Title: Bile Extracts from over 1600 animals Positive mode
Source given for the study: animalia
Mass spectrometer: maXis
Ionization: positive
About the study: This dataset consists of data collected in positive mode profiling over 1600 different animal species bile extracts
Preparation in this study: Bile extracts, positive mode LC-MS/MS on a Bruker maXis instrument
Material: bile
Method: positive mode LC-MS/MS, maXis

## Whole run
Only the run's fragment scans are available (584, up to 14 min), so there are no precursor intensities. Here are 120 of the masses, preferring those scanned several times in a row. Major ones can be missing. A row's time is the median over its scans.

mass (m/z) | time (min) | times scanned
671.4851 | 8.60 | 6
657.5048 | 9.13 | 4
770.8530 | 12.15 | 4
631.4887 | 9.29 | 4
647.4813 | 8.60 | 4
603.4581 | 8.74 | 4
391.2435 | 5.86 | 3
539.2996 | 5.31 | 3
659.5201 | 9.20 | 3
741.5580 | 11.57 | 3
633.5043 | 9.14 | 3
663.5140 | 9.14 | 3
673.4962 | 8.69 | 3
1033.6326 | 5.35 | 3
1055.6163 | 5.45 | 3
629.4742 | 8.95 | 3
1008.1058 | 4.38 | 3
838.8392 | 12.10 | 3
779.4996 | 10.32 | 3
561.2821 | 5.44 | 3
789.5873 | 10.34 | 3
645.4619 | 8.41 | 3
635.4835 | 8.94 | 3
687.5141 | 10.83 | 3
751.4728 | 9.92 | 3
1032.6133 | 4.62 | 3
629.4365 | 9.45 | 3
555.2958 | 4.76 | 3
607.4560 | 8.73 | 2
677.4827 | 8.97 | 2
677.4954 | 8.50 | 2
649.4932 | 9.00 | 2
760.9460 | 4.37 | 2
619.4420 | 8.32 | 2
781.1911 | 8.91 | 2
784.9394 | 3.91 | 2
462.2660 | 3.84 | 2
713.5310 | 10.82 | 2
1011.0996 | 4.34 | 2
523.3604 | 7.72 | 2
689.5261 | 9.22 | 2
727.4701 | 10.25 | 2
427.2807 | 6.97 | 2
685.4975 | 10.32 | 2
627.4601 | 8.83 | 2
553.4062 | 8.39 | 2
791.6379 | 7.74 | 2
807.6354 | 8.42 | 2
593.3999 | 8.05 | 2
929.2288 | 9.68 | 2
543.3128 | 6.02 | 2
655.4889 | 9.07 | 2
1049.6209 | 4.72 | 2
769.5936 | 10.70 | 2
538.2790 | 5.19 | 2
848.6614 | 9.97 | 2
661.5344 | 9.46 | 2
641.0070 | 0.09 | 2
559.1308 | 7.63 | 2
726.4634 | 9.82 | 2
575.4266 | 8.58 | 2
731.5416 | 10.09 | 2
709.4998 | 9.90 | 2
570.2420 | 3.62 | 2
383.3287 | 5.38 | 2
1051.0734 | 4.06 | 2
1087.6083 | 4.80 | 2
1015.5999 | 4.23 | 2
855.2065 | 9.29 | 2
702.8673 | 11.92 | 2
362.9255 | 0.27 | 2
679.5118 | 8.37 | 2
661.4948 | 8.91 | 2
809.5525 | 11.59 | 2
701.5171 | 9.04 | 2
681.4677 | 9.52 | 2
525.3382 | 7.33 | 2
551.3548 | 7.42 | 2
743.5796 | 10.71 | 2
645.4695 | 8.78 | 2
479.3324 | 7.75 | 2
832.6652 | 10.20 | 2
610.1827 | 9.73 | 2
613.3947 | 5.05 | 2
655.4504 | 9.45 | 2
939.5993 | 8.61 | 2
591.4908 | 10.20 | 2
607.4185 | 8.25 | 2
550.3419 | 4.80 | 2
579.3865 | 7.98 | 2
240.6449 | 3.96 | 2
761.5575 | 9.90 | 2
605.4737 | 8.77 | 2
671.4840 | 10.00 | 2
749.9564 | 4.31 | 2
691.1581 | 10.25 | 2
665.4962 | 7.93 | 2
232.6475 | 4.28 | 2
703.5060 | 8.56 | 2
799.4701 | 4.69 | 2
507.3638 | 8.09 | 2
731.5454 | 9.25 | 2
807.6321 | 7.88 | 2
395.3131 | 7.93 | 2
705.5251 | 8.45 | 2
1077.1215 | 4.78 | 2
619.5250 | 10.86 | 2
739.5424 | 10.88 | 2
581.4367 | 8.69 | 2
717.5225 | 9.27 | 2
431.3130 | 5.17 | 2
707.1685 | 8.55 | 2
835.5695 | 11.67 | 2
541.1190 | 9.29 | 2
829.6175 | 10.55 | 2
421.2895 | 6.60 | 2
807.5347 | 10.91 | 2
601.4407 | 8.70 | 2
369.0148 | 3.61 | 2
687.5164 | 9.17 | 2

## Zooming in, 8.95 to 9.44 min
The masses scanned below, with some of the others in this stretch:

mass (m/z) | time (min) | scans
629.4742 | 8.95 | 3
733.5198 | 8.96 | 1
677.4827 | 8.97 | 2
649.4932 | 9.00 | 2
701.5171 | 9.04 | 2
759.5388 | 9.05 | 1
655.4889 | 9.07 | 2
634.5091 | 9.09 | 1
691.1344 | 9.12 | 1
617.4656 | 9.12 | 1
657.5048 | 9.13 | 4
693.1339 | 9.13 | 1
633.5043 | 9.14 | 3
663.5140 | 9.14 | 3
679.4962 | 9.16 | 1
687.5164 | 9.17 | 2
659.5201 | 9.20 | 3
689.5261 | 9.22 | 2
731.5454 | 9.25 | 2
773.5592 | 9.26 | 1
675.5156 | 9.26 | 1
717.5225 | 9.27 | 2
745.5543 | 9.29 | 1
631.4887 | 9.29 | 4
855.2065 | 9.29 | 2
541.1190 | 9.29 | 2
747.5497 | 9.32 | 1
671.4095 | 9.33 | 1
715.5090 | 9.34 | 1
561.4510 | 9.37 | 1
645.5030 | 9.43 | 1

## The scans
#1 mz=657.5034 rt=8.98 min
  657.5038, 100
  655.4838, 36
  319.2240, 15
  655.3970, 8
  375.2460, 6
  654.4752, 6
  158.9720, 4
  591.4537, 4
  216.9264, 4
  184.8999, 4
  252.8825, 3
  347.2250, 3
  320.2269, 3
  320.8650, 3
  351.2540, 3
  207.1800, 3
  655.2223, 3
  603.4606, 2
Tentative composition C39H70NaO6+. A better scan would help confirm this.

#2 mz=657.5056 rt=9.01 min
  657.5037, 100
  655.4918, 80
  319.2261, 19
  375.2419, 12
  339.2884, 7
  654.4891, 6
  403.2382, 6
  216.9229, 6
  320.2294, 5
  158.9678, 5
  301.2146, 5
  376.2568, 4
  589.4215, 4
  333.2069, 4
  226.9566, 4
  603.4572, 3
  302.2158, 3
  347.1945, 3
Tentative composition C39H70NaO6+. A better scan would help confirm this.

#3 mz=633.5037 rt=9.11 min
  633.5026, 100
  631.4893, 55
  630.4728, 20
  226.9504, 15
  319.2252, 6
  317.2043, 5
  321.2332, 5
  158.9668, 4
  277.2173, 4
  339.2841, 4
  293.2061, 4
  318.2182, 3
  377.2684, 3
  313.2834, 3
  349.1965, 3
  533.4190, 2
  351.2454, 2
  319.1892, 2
Composition C39H69O6+; not identified further. A better scan would help confirm this.

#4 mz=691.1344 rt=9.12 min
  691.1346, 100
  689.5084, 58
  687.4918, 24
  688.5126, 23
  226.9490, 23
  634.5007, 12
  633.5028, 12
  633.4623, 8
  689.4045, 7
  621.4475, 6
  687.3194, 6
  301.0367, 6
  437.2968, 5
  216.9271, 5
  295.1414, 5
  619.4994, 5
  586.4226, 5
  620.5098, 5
Likely inorganic or metal-containing ion. A better scan would help confirm this.

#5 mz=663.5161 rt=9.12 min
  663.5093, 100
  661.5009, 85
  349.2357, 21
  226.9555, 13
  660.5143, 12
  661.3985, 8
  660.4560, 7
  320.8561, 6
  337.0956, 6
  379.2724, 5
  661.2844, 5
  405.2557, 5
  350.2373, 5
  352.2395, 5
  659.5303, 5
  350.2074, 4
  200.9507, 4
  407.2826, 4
Tentative composition C38H72NaO7+. A better scan would help confirm this.

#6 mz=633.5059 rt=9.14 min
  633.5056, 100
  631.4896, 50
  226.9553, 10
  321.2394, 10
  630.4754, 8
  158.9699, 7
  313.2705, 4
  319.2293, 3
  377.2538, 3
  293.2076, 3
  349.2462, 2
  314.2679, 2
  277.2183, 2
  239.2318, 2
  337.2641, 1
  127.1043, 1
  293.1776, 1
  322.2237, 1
Composition C39H69O6+; not identified further. A better scan would help confirm this.

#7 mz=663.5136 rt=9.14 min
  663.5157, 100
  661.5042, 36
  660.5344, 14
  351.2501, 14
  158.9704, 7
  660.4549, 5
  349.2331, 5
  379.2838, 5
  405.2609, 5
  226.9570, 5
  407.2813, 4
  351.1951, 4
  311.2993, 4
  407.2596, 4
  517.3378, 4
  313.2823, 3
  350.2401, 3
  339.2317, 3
Tentative composition C38H72NaO7+. A better scan would help confirm this.

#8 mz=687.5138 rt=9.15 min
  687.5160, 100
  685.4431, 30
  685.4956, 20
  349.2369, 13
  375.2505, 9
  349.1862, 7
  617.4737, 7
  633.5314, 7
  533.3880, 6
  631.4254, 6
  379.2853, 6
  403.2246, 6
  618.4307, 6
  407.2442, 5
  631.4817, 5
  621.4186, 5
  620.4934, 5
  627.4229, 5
Tentative composition C40H72NaO7+. This ion alone may not settle the call.

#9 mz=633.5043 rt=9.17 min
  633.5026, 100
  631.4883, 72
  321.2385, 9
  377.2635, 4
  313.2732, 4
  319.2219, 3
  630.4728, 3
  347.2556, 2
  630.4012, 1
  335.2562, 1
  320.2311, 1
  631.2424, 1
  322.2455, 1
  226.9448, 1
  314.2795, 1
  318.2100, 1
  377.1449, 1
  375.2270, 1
Tentative composition C37H70NaO6+.

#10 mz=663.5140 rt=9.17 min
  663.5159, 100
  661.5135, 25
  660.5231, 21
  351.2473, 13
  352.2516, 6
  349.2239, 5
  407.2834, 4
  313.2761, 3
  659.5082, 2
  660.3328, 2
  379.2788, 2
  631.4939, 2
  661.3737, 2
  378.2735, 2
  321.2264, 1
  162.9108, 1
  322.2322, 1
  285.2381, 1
Tentative composition C38H72NaO7+. A better scan would help confirm this.

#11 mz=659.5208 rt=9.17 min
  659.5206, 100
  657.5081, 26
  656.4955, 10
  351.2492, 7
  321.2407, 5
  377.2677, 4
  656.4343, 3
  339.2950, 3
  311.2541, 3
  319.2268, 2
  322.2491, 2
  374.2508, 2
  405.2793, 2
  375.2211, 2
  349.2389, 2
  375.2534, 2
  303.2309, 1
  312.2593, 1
Composition C39H72NaO6+; not identified further. A better scan would help confirm this.

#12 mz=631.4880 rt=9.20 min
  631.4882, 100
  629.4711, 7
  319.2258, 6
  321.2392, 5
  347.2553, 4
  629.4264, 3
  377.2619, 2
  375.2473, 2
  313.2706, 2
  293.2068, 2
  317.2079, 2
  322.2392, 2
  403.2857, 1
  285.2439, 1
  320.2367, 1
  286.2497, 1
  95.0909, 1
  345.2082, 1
Composition C37H68NaO6+; not identified further. A better scan would help confirm this.
Peak assignments: m/z 631.4882 C37H68NaO6+ (precursor); m/z 377.2619 C21H38NaO4+; m/z 375.2473 C21H36NaO4+; m/z 313.2706 C19H37O3+; m/z 293.2068 C16H30NaO3+; m/z 285.2439 C17H33O3+

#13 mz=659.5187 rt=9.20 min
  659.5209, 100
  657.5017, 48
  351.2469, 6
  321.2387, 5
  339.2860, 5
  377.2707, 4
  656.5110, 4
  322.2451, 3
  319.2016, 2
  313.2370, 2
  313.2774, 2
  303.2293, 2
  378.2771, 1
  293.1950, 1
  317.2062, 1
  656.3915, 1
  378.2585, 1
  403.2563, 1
Composition C39H72NaO6+; not identified further.

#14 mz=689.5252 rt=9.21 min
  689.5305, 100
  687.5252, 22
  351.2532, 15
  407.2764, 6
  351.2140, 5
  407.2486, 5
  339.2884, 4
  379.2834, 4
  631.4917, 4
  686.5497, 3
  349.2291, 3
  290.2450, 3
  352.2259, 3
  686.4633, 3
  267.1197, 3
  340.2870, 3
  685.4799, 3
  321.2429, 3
Composition C40H74NaO7+; not identified further. A better scan would help confirm this.

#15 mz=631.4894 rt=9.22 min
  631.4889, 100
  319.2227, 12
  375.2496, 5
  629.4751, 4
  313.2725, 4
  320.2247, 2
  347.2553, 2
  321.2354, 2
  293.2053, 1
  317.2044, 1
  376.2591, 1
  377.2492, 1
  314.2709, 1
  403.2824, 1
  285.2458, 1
C37H68NaO6+; most likely C37H68O6 as [M+Na]+. No structure assigned. Class: Glycerolipids.
Peak assignments: m/z 631.4889 C37H68NaO6+ (precursor); m/z 403.2824 C23H40NaO4+; m/z 375.2496 C21H36NaO4+; m/z 319.2227 C18H32NaO3+; m/z 313.2725 C19H37O3+

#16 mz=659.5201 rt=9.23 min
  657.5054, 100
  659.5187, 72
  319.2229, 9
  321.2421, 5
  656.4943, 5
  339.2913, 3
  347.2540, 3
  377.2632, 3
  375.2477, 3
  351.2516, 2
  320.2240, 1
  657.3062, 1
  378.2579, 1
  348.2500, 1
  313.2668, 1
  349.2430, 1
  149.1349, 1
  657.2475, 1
Composition C39H72NaO6+; not identified further.

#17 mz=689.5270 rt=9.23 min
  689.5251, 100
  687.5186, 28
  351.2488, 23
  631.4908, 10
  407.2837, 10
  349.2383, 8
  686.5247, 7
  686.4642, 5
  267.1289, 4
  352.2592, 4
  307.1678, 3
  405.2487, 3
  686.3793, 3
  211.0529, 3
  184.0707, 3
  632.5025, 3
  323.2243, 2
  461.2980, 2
Composition C40H74NaO7+; not identified further. A better scan would help confirm this.

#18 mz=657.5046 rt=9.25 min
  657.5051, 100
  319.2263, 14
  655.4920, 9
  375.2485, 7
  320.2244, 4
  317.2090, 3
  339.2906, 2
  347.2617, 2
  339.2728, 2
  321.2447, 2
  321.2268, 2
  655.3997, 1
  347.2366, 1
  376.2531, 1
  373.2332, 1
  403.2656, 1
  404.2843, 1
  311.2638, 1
Tentative composition C39H70NaO6+.
Peak assignments: m/z 657.5051 C39H70NaO6+ (precursor); m/z 375.2485 C21H36NaO4+; m/z 373.2332 C21H34NaO4+; m/z 339.2906 C21H39O3+; m/z 321.2447 C20H33O3+; m/z 321.2268 C16H33O6+

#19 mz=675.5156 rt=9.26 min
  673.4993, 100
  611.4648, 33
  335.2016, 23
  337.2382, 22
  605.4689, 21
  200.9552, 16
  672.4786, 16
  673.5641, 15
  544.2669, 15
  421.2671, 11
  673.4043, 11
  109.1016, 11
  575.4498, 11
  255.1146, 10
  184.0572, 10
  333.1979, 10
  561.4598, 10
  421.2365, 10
Tentative composition C39H72NaO7+. This ion alone may not settle the call.

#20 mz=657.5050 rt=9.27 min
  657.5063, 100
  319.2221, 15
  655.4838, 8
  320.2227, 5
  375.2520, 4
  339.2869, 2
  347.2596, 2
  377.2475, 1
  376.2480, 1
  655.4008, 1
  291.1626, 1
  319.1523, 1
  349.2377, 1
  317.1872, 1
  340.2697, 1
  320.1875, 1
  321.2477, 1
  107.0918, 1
Tentative composition C39H70NaO6+.
Peak assignments: m/z 657.5063 C39H70NaO6+ (precursor); m/z 347.2596 C22H35O3+; m/z 319.2221 C18H32NaO3+

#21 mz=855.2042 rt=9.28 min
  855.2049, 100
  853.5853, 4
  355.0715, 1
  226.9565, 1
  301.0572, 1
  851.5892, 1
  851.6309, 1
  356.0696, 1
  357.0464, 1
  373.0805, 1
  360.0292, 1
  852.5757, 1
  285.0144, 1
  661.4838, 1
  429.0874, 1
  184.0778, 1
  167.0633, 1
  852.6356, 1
Tentative composition C42H40NaO18+. A better scan would help confirm this.

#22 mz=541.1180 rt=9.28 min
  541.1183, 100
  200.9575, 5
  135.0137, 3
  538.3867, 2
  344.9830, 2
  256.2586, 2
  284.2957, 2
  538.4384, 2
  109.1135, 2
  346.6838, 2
Likely siloxane background ion. A better scan would help confirm this.

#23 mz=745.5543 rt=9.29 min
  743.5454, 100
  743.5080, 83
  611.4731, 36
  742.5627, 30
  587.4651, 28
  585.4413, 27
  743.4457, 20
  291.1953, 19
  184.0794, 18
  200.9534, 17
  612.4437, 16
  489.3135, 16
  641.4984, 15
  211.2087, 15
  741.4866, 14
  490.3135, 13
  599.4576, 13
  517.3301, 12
Tentative composition C41H79NO8P+. What was isolated is the M+1 isotope of that ion.

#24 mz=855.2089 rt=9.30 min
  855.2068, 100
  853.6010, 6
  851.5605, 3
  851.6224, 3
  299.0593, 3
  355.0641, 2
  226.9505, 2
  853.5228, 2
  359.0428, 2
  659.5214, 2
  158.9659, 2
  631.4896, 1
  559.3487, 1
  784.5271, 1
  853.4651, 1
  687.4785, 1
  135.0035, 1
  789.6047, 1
Tentative composition C42H40NaO18+. A better scan would help confirm this.

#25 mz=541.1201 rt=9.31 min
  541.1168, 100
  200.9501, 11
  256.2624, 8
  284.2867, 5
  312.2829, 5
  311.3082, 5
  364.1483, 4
Likely siloxane background ion. A better scan would help confirm this.

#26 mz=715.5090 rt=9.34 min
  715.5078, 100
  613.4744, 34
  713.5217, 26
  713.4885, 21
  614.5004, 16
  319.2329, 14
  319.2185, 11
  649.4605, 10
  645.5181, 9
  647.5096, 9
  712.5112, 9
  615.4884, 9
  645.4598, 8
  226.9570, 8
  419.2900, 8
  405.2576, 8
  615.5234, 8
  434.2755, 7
Tentative composition C39H73NO8P+. What was isolated is the M+1 isotope of that ion.

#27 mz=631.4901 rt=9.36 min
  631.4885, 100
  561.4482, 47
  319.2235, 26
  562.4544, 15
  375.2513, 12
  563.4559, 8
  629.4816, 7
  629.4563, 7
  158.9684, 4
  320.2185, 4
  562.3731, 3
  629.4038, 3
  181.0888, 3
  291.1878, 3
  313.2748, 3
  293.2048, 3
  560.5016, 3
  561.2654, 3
Tentative composition C37H68NaO6+.
Peak assignments: m/z 375.2513 C21H36NaO4+; m/z 313.2748 C19H37O3+

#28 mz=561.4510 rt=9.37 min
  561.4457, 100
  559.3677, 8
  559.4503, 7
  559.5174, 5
Tentative composition C33H62NaO5+. A better scan would help confirm this.

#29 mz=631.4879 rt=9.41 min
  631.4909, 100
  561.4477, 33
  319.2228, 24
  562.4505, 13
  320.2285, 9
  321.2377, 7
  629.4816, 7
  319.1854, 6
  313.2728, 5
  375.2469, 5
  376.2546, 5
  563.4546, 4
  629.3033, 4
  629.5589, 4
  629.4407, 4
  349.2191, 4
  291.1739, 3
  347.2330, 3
Tentative composition C37H68NaO6+.
Peak assignments: m/z 631.4909 C37H68NaO6+ (precursor); m/z 375.2469 C21H36NaO4+; m/z 321.2377 C18H34NaO3+; m/z 319.2228 C18H32NaO3+; m/z 319.1854 C17H28NaO4+; m/z 313.2728 C19H37O3+

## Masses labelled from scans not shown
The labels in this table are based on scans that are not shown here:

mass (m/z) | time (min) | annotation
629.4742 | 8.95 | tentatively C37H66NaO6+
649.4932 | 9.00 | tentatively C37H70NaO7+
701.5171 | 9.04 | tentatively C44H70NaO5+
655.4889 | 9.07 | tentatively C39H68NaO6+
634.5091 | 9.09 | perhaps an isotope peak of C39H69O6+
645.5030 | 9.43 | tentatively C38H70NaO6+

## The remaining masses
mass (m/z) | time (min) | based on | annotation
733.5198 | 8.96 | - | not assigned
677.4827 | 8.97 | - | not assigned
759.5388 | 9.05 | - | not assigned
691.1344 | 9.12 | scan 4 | probably an inorganic or metal-containing ion
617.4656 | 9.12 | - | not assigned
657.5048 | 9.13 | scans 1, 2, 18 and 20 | tentatively C39H70NaO6+
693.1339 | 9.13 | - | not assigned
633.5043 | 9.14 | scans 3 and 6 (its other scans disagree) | probably C39H69O6+
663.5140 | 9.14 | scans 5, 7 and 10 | tentatively C38H72NaO7+
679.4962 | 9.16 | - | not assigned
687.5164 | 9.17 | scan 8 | tentatively C40H72NaO7+
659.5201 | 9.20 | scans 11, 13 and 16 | probably C39H72NaO6+
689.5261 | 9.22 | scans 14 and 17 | probably C40H74NaO7+
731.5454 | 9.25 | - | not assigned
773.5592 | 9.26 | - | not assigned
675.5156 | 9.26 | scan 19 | tentatively C39H72NaO7+
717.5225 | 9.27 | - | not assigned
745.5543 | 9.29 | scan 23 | perhaps an isotope peak of C41H79NO8P+
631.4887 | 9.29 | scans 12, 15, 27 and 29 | probably C37H68O6 [M+Na]+
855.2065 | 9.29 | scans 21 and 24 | tentatively C42H40NaO18+
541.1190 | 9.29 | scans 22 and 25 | probably a siloxane background ion
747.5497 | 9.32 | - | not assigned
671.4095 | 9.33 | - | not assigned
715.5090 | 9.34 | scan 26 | perhaps an isotope peak of C39H73NO8P+
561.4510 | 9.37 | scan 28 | tentatively C33H62NaO5+